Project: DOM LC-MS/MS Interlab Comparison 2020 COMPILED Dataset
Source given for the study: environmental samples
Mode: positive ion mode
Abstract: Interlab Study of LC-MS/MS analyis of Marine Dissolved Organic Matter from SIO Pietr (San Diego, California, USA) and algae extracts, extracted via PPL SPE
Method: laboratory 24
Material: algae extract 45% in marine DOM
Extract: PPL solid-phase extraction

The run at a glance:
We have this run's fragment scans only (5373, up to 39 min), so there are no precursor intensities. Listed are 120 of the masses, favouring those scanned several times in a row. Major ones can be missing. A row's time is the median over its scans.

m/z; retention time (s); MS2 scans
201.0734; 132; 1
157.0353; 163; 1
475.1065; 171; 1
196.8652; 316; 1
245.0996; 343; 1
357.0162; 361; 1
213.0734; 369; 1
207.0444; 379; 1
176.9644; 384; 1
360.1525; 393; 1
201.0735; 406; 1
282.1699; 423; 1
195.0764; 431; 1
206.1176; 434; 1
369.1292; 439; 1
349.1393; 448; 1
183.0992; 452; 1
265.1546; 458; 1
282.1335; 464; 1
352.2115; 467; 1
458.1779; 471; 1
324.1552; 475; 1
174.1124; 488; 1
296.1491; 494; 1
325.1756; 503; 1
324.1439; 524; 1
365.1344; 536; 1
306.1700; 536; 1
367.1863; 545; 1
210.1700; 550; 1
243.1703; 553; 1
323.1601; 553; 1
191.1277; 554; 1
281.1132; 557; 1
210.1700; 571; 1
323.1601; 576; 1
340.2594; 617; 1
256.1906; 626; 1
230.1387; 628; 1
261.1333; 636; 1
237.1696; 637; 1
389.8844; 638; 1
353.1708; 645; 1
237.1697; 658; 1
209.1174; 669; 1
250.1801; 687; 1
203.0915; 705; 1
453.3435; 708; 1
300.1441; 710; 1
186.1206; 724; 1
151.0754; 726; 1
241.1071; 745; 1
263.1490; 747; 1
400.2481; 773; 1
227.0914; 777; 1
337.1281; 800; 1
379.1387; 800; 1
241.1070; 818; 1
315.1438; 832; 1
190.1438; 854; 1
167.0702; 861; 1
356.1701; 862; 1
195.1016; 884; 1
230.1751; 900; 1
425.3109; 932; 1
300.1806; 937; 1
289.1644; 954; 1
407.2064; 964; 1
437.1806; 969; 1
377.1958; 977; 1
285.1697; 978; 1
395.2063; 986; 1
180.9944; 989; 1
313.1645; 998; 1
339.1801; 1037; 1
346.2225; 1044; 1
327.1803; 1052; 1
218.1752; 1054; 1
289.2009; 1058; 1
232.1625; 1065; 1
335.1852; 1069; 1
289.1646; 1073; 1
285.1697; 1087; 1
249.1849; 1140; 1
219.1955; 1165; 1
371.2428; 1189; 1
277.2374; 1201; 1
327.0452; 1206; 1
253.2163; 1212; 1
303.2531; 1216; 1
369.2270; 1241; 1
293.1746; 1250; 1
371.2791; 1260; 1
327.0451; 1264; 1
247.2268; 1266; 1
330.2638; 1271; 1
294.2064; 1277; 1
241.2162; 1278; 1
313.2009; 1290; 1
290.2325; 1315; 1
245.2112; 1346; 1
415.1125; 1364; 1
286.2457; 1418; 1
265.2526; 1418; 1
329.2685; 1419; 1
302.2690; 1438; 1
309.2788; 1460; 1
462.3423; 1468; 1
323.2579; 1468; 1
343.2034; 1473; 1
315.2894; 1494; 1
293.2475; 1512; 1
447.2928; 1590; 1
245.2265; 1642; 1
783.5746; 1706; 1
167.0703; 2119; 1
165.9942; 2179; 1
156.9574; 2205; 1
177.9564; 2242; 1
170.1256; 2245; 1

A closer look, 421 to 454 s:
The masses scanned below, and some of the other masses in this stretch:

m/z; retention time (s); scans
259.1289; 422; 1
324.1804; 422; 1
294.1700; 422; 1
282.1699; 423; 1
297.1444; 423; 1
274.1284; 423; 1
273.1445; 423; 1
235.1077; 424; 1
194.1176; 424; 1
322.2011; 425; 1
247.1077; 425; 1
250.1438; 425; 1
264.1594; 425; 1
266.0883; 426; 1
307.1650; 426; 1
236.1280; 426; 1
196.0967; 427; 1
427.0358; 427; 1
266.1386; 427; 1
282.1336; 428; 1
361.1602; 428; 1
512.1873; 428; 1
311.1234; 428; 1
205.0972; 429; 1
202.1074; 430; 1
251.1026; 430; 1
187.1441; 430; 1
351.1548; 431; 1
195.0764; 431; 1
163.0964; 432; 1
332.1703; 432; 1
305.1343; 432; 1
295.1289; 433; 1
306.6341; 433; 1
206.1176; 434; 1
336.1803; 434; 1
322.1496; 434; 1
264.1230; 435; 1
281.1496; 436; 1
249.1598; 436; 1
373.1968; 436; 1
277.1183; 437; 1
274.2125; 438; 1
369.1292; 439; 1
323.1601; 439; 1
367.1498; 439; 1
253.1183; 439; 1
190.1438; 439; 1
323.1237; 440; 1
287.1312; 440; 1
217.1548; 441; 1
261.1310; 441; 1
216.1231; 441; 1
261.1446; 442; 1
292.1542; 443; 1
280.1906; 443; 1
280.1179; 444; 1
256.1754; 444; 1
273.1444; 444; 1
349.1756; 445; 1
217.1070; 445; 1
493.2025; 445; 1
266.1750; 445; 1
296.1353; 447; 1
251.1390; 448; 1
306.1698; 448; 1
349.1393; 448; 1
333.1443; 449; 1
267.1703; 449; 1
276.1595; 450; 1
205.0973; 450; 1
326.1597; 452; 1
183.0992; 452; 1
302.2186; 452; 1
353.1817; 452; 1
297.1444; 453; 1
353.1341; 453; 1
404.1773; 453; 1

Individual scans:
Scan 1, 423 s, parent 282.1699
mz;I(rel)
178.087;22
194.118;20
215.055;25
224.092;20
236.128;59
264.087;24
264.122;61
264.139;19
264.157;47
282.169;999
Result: The ion is C15H24NO4+.

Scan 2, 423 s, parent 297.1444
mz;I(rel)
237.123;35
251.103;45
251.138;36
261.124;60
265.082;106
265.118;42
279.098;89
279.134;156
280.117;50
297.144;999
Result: Likely formula C14H20N2O5 ([M+H]+, ion C14H21N2O5+). Estimated probability 0.78.
Assigned peaks:
  297.144 C14H21N2O5+ (precursor)
  279.134 C14H19N2O4+ (H2O lost)
  265.118 C13H17N2O4+ (CH4O lost)
  261.124 C14H17N2O3+ (2 H2O lost)
  251.103 C12H15N2O4+ (C2H6O lost)
  237.123 C12H17N2O3+ (C2H4O2 lost)

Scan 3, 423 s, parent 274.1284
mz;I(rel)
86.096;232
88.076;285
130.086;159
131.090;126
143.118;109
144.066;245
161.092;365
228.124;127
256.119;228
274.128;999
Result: Likely formula C12H19NO6 ([M+H]+, ion C12H20NO6+). Estimated probability 0.71.
Assigned peaks:
  274.128 C12H20NO6+ (precursor)
  256.119 C12H18NO5+ (H2O lost)
  228.124 C11H18NO4+ (CH2O2 lost)
  144.066 C6H10NO3+
  130.086 C6H12NO2+
  88.076 C4H10NO+
  86.096 C5H12N+

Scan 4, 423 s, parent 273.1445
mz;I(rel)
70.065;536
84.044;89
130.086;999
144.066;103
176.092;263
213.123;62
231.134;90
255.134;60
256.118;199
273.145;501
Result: Likely formula C12H20N2O5 ([M+H]+, ion C12H21N2O5+). Estimated probability 0.95.
Assigned peaks:
  273.145 C12H21N2O5+ (precursor)
  256.118 C12H18NO5+ (NH3 lost)
  255.134 C12H19N2O4+ (H2O lost)
  231.134 C10H19N2O4+ (C2H2O lost)
  213.123 C10H17N2O3+ (C2H4O2 lost)
  176.092 C7H14NO4+ (C5H7NO lost)
  144.066 C6H10NO3+
  130.086 C6H12NO2+
  84.044 C4H6NO+
  70.065 C4H8N+
Possible structures for C12H20N2O5 [M+H]+ (probability):
  17% COC(=O)C(N)CCC(=O)N1CCCC1C(=O)OC (in silico)
  83% other

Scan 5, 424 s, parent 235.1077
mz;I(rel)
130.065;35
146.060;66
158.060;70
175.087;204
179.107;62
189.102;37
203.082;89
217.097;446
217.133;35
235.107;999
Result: The ion is C12H15N2O3+. Estimated probability 1.00.
Assigned peaks:
  235.107 C12H15N2O3+ (precursor)
  217.097 C12H13N2O2+ (H2O lost)
  203.082 C11H11N2O2+ (CH4O lost)
  189.102 C11H13N2O+ (CH2O2 lost)
  179.107 C11H15O2+ (CN2O lost)
  175.087 C10H11N2O+ (C2H4O2 lost)
  158.060 C10H8NO+ (C2H7NO2 lost)
  146.060 C9H8NO+ (C3H7NO2 lost)
  130.065 C9H8N+

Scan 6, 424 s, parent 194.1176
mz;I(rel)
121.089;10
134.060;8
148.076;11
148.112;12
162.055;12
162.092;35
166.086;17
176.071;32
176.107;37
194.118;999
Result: Likely formula C11H15NO2 ([M+H]+, ion C11H16NO2+). Estimated probability 0.75.
Assigned peaks:
  194.118 C11H16NO2+ (precursor)
  176.107 C11H14NO+ (H2O lost)
  166.086 C9H12NO2+ (C2H4 lost)
  162.092 C10H12NO+ (CH4O lost)
  148.112 C10H14N+ (CH2O2 lost)
  148.076 C9H10NO+ (C2H6O lost)
  134.060 C8H8NO+ (C3H8O lost)
  121.089 C8H11N+•

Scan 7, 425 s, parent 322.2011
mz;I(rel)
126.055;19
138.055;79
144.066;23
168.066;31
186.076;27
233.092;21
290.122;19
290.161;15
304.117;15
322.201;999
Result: The ion is C18H28NO4+. Estimated probability 0.99.
Assigned peaks:
  322.201 C18H28NO4+ (precursor)
  186.076 C8H12NO4+
  168.066 C8H10NO3+
  144.066 C6H10NO3+
  138.055 C7H8NO2+
  126.055 C6H8NO2+

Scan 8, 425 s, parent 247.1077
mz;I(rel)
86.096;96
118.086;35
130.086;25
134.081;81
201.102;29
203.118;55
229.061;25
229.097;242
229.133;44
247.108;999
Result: The ion is C13H15N2O3+. Estimated probability 1.00.
Assigned peaks:
  247.108 C13H15N2O3+ (precursor)
  229.097 C13H13N2O2+ (H2O lost)
  203.118 C12H15N2O+ (CO2 lost)
  201.102 C12H13N2O+ (CH2O2 lost)

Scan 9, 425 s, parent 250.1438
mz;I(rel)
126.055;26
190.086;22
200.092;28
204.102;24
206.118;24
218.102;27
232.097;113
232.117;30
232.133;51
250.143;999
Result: The ion is C14H20NO3+. Estimated probability 0.99.
Assigned peaks:
  250.143 C14H20NO3+ (precursor)
  232.133 C14H18NO2+ (H2O lost)
  206.118 C12H16NO2+ (C2H4O lost)
  204.102 C12H14NO2+ (C2H6O lost)
  190.086 C11H12NO2+ (C3H8O lost)
  126.055 C6H8NO2+

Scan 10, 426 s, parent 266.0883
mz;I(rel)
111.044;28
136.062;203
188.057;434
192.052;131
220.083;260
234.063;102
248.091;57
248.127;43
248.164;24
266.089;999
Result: Likely formula C10H11N5O4 ([M+H]+, ion C10H12N5O4+). Estimated probability 0.97. Class: Carboxylic acids and derivatives.
Assigned peaks:
  266.089 C10H12N5O4+ (precursor)
  234.063 C9H8N5O3+ (CH4O lost)
  220.083 C9H10N5O2+ (CH2O2 lost)
  192.052 C7H6N5O2+ (C3H6O2 lost)
  188.057 C8H6N5O+ (C2H6O3 lost)
  136.062 C5H6N5+
  111.044 C6H7O2+
Possible structures for C10H11N5O4 [M+H]+ (probability):
  10% COC(=O)CC(Nc1ncnc2nc[nH]c12)C(=O)O (in silico)
  4% 2-(7H-purin-6-ylamino)pentanedioic acid, O=C(O)CCC(Nc1ncnc2nc[nH]c12)C(=O)O
  86% other

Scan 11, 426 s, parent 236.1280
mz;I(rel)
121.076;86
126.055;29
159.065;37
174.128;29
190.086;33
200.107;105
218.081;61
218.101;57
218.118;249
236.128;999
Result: The ion is C13H18NO3+. Estimated probability 0.97.
Assigned peaks:
  236.128 C13H18NO3+ (precursor)
  218.118 C13H16NO2+ (H2O lost)
  200.107 C13H14NO+ (2 H2O lost)
  190.086 C11H12NO2+ (C2H6O lost)
  174.128 C12H16N+ (CH2O3 lost)
  126.055 C6H8NO2+

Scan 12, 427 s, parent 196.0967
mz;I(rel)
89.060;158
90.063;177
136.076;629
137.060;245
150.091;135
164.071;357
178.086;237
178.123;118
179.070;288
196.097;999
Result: The ion is C10H14NO3+. Estimated probability 1.00.
Assigned peaks:
  196.097 C10H14NO3+ (precursor)
  179.070 C10H11O3+ (NH3 lost)
  178.086 C10H12NO2+ (H2O lost)
  164.071 C9H10NO2+ (CH4O lost)
  150.091 C9H12NO+ (CH2O2 lost)
  137.060 C8H9O2+ (C2H5NO lost)
  136.076 C8H10NO+ (C2H4O2 lost)
  89.060 C4H9O2+
Possible structures for C10H13NO3 [M+H]+ (probability):
  19% Tyrosine methyl ester, COC(=O)C(N)Cc1ccc(O)cc1
  81% other

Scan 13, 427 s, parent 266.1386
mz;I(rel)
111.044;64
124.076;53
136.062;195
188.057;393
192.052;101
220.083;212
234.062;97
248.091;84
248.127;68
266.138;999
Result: Best ion formula, uncertain: C14H20NO4+. This spectrum alone may not be enough to confirm it.

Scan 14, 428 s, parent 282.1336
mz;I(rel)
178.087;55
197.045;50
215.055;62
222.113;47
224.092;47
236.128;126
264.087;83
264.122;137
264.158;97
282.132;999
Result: Likely formula C14H19NO5 ([M+H]+, ion C14H20NO5+). Estimated probability 0.89.
Assigned peaks:
  282.132 C14H20NO5+ (precursor)
  236.128 C13H18NO3+ (CH2O2 lost)
  224.092 C11H14NO4+ (C3H6O lost)
  222.113 C12H16NO3+ (C2H4O2 lost)
  197.045 C9H9O5+ (C5H11N lost)
  178.087 C10H12NO2+

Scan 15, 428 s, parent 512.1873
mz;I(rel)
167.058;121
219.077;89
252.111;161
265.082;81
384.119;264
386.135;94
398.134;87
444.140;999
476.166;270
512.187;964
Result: Probably not a sample metabolite as such: calcium adduct ion, CaC18H36N2O12+. Estimated probability 0.55.

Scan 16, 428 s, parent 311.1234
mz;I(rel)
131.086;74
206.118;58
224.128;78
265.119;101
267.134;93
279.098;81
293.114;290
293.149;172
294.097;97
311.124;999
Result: Likely formula C14H18N2O6 ([M+H]+, ion C14H19N2O6+). Estimated probability 0.73.
Assigned peaks:
  311.124 C14H19N2O6+ (precursor)
  294.097 C14H16NO6+ (NH3 lost)
  293.114 C14H17N2O5+ (H2O lost)
  279.098 C13H15N2O5+ (CH4O lost)
  267.134 C13H19N2O4+ (CO2 lost)
  265.119 C13H17N2O4+ (CH2O2 lost)
  224.128 C12H18NO3+ (C2HNO3 lost)
  206.118 C12H16NO2+
  131.086 C10H11+

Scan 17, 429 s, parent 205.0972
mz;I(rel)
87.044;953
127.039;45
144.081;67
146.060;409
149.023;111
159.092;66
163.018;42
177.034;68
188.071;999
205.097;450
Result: Tentatively Tryptophan, NC(Cc1c[nH]c2ccccc12)C(=O)O (C11H12N2O2, [M+H]+). Estimated probability 0.64. Class: Indoles and derivatives.
Assigned peaks:
  205.097 C11H13N2O2+ (precursor)
  188.071 C11H10NO2+ (NH3 lost)
  159.092 C10H11N2+ (CH2O2 lost)
  146.060 C9H8NO+ (C2H5NO lost)
  144.081 C10H10N+ (CH3NO2 lost)
  87.044 C4H7O2+
Possible structures for C11H12N2O2 [M+H]+ (probability):
  64% Tryptophan, NC(Cc1c[nH]c2ccccc12)C(=O)O
  10% 2-(1H-indol-3-ylmethylamino)acetic acid, O=C(O)CNCc1c[nH]c2ccccc12
  26% other

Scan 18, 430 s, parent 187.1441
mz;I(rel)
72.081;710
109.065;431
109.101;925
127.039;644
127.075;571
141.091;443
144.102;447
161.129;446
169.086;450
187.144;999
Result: Likely formula C9H18N2O2 ([M+H]+, ion C9H19N2O2+). Estimated probability 0.86.
Assigned peaks:
  187.144 C9H19N2O2+ (precursor)
  161.129 C7H17N2O2+ (C2H2 lost)
  144.102 C7H14NO2+ (C2H5N lost)
  141.091 C8H13O2+ (CH6N2 lost)
  127.075 C7H11O2+ (C2H8N2 lost)
  109.101 C8H13+ (CH6N2O2 lost)
  109.065 C7H9O+
  72.081 C4H10N+

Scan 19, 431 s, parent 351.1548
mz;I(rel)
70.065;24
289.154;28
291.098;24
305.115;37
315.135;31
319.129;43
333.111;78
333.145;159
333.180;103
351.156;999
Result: Likely formula C17H22N2O6 ([M+H]+, ion C17H23N2O6+). Estimated probability 0.76.
Assigned peaks:
  351.156 C17H23N2O6+ (precursor)
  333.145 C17H21N2O5+ (H2O lost)
  319.129 C16H19N2O5+ (CH4O lost)
  291.098 C14H15N2O5+ (C3H8O lost)
  289.154 C16H21N2O3+ (CH2O3 lost)
  70.065 C4H8N+

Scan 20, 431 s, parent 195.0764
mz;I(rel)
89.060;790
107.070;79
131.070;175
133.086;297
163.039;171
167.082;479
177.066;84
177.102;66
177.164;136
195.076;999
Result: The ion is C9H11N2O3+.

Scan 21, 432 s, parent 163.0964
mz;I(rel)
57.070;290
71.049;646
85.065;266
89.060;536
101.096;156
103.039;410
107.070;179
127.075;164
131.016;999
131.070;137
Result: Likely formula C7H14O4 ([M+H]+, ion C7H15O4+). Estimated probability 0.97.
Assigned peaks:
  131.070 C6H11O3+ (CH4O lost)
  127.075 C7H11O2+ (2 H2O lost)
  107.070 C4H11O3+ (C3H4O lost)
  103.039 C4H7O3+ (C3H8O lost)
  101.096 C6H13O+ (CH2O3 lost)
  89.060 C4H9O2+ (C3H6O2 lost)
  85.065 C5H9O+ (C2H6O3 lost)
  71.049 C4H7O+ (C3H8O3 lost)
  57.070 C4H9+

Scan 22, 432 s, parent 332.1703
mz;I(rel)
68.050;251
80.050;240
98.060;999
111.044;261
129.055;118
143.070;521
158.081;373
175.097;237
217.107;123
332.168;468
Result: Likely formula C15H25NO7 ([M+H]+, ion C15H26NO7+). Estimated probability 0.80.
Assigned peaks:
  332.168 C15H26NO7+ (precursor)
  217.107 C10H17O5+
  175.097 C8H15O4+
  158.081 C7H12NO3+
  143.070 C7H11O3+
  129.055 C6H9O3+
  111.044 C6H7O2+
  98.060 C5H8NO+
  80.050 C5H6N+
  68.050 C4H6N+

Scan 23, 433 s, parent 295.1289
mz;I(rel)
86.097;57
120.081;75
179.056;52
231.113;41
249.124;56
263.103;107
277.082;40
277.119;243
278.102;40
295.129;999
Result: [M+H]+ of C14H18N2O5; probably Aspartame, COC(=O)C(Cc1ccccc1)NC(=O)C(N)CC(=O)O or a near isomer. Estimated probability 0.80.
Assigned peaks:
  295.129 C14H19N2O5+ (precursor)
  278.102 C14H16NO5+ (NH3 lost)
  277.119 C14H17N2O4+ (H2O lost)
  263.103 C13H15N2O4+ (CH4O lost)
  249.124 C13H17N2O3+ (CH2O2 lost)
  231.113 C13H15N2O2+ (CH2O2 + H2O lost)
  120.081 C8H10N+
  86.097 C5H12N+
Possible structures for C14H18N2O5 [M+H]+ (probability):
  29% Aspartame, COC(=O)C(Cc1ccccc1)NC(=O)C(N)CC(=O)O
  7% Glutamylphenylalanine, NC(CCC(=O)NC(Cc1ccccc1)C(=O)O)C(=O)O
  64% other

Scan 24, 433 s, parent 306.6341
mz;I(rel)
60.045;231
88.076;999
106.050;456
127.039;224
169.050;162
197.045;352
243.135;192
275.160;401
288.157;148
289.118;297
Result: Fragments with one fitting formula: 106.050 C3H8NO3+, 88.076 C4H10NO+, 60.045 C2H6NO+. No confident formula. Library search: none.

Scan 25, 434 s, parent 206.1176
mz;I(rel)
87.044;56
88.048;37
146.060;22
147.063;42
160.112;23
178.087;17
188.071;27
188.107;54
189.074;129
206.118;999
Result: Best ion formula, uncertain: C12H16NO2+.

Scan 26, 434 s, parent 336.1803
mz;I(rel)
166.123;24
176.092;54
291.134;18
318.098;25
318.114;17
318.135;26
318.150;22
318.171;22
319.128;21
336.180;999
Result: Best ion formula, uncertain: C18H26NO5+. This scan alone may not settle the call. Estimated probability 0.82.
Assigned peaks:
  336.180 C18H26NO5+ (precursor)
  318.171 C18H24NO4+ (H2O lost)
  176.092 C7H14NO4+
  166.123 C10H16NO+

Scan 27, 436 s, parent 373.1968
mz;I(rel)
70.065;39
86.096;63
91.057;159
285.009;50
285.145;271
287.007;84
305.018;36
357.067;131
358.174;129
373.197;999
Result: Best ion formula, uncertain: C17H29N2O7+. Another ion of the same compound would help confirm this. Estimated probability 0.76.
Assigned peaks:
  373.197 C17H29N2O7+ (precursor)
  358.174 C16H26N2O7+•
  285.145 C13H21N2O5+ (C4H8O2 lost)
  86.096 C5H12N+
  70.065 C4H8N+

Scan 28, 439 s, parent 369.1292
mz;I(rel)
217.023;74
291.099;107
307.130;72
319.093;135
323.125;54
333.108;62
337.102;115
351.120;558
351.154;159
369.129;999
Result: Likely formula C16H20N2O8 ([M+H]+, ion C16H21N2O8+). Estimated probability 0.80.
Assigned peaks:
  369.129 C16H21N2O8+ (precursor)
  351.120 C16H19N2O7+ (H2O lost)
  333.108 C16H17N2O6+ (2 H2O lost)
  319.093 C15H15N2O6+
  291.099 C14H15N2O5+ (C2H6O3 lost)

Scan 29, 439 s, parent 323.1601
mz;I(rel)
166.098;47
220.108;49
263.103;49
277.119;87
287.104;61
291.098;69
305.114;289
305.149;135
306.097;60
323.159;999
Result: Best ion formula, uncertain: C16H23N2O5+. This spectrum alone may not be enough to confirm it.

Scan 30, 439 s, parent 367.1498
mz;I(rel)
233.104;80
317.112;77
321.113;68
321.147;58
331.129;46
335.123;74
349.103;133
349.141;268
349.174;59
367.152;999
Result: Likely formula C17H22N2O7 ([M+H]+, ion C17H23N2O7+). This scan alone may not settle the call. Estimated probability 0.72.
Assigned peaks:
  367.152 C17H23N2O7+ (precursor)
  349.141 C17H21N2O6+ (H2O lost)
  335.123 C16H19N2O6+ (CH4O lost)
  331.129 C17H19N2O5+ (2 H2O lost)

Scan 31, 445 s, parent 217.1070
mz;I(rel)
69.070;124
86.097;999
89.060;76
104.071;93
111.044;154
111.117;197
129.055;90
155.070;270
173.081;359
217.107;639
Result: Fragments with one fitting formula: 173.081 C8H13O4+, 155.070 C8H11O3+, 129.055 C6H9O3+, 111.117 C8H15+, 111.044 C6H7O2+, 89.060 C4H9O2+, 86.097 C5H12N+, 69.070 C5H9+. Commonly read as 86.097 (leucine or isoleucine immonium), though other structures fit. No confident formula. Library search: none.

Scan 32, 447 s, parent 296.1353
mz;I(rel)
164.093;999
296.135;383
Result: Likely formula C12H17N5O4 ([M+H]+, ion C12H18N5O4+). Estimated probability 0.99. Class: Purine nucleosides.
Assigned peaks:
  296.135 C12H18N5O4+ (precursor)
  164.093 C7H10N5+
Possible structures for C12H17N5O4 [M+H]+ (probability):
  11% N6,N6-Dimethyladenosine, CN(C)c1ncnc2c1ncn2C1OC(CO)C(O)C1O
  7% n6-ethyladenosine, CCNc1ncnc2c1ncn2C1OC(CO)C(O)C1O
  82% other

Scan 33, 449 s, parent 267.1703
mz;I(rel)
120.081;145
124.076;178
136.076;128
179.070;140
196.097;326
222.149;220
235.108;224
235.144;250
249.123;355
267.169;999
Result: Mass differences fit CH4O to 235.144, CH3NO to 222.149. Fragments with one fitting formula: 136.076 C8H10NO+, 124.076 C7H10NO+, 120.081 C8H10N+. Commonly read as 136.076 (tyrosine immonium), 120.081 (phenylalanine immonium), though other structures fit. No confident formula. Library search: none.

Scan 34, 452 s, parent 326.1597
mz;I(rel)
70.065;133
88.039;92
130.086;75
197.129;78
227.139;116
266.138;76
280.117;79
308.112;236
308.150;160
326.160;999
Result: Likely formula C16H23NO6 ([M+H]+, ion C16H24NO6+). This scan alone may not settle the call. Estimated probability 0.81.
Assigned peaks:
  326.160 C16H24NO6+ (precursor)
  308.150 C16H22NO5+ (H2O lost)
  266.138 C14H20NO4+ (C2H4O2 lost)
  130.086 C6H12NO2+
  88.039 C3H6NO2+
  70.065 C4H8N+

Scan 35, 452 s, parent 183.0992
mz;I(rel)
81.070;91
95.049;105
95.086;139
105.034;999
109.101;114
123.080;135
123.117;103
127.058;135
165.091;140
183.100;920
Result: No confident formula. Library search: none.

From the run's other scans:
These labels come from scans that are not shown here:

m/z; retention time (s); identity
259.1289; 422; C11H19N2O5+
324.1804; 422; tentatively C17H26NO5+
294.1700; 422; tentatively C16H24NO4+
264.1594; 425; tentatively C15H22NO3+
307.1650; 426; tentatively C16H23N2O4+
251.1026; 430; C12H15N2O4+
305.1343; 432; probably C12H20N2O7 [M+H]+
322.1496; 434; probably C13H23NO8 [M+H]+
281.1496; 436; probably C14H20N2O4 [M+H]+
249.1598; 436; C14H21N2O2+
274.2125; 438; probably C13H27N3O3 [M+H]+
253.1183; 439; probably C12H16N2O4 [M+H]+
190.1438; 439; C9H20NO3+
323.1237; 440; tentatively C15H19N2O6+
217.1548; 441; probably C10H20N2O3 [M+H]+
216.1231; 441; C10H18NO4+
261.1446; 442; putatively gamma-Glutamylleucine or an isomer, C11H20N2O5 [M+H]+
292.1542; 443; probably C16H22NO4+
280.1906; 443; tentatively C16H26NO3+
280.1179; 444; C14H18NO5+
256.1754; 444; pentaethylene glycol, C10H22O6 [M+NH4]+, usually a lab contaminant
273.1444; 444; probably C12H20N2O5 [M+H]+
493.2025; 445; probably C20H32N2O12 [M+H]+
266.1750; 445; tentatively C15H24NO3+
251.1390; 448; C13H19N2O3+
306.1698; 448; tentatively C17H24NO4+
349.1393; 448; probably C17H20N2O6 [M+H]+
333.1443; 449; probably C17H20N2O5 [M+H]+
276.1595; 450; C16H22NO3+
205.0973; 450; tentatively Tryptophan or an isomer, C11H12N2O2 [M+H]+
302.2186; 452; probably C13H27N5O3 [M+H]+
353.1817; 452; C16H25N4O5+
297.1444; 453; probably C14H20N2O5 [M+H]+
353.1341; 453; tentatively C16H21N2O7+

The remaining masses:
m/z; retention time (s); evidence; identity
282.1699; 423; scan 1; probably C15H24NO4+
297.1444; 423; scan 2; probably C14H20N2O5 [M+H]+
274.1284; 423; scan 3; probably C12H19NO6 [M+H]+
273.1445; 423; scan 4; probably C12H20N2O5 [M+H]+
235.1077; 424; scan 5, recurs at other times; C12H15N2O3+ (perhaps background, or a peak's tail)
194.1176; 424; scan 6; probably C11H15NO2 [M+H]+
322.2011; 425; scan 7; C18H28NO4+
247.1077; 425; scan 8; C13H15N2O3+
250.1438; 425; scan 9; C14H20NO3+
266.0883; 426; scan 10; probably C10H11N5O4 [M+H]+
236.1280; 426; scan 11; C13H18NO3+
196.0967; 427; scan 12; C10H14NO3+
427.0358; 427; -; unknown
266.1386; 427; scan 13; tentatively C14H20NO4+
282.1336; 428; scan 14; probably C14H19NO5 [M+H]+
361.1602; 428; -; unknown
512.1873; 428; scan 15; probably a calcium adduct ion
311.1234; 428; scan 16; probably C14H18N2O6 [M+H]+
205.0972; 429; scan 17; tentatively Tryptophan, C11H12N2O2 [M+H]+
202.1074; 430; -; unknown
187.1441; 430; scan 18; probably C9H18N2O2 [M+H]+
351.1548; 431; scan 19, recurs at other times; probably C17H22N2O6 [M+H]+ (perhaps background, or a peak's tail)
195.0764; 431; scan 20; probably C9H11N2O3+
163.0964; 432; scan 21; probably C7H14O4 [M+H]+
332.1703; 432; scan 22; probably C15H25NO7 [M+H]+
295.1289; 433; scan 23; likely Aspartame or an isomer, C14H18N2O5 [M+H]+
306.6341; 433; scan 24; unknown
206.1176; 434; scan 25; tentatively C12H16NO2+
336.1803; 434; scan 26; tentatively C18H26NO5+
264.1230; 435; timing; probably [M+H-NH3]+ of the molecule that gives 281.1496 (C14H20N2O4)
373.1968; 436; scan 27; tentatively C17H29N2O7+
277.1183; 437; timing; probably [M+H-H2O]+ of the molecule that gives 295.1289 (likely Aspartame or an isomer)
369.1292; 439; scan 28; probably C16H20N2O8 [M+H]+
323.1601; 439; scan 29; tentatively C16H23N2O5+
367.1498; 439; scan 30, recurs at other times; probably C17H22N2O7 [M+H]+ (perhaps background, or a peak's tail)
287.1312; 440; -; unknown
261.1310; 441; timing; probably [M+Na]+ of the molecule that gives 256.1754 (pentaethylene glycol), usually a lab contaminant
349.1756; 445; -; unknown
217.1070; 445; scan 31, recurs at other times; unknown (perhaps background, or a peak's tail)
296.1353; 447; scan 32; probably C12H17N5O4 [M+H]+
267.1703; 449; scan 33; unknown
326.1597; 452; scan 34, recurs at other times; probably C16H23NO6 [M+H]+ (perhaps background, or a peak's tail)
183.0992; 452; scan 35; unknown
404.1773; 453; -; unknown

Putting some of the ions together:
- At 433 s, 2 masses probably come from one molecule, likely Aspartame or an isomer (C14H18N2O5): 295.1289 [M+H]+ and 277.1183 [M+H-H2O]+.
- At 436 s, 2 masses probably come from one molecule, C14H20N2O4: 281.1496 [M+H]+ and 264.1230 [M+H-NH3]+.
- At 444 s, 2 masses probably come from one molecule, pentaethylene glycol (C10H22O6), usually a lab contaminant: 256.1754 [M+NH4]+ and 261.1310 [M+Na]+.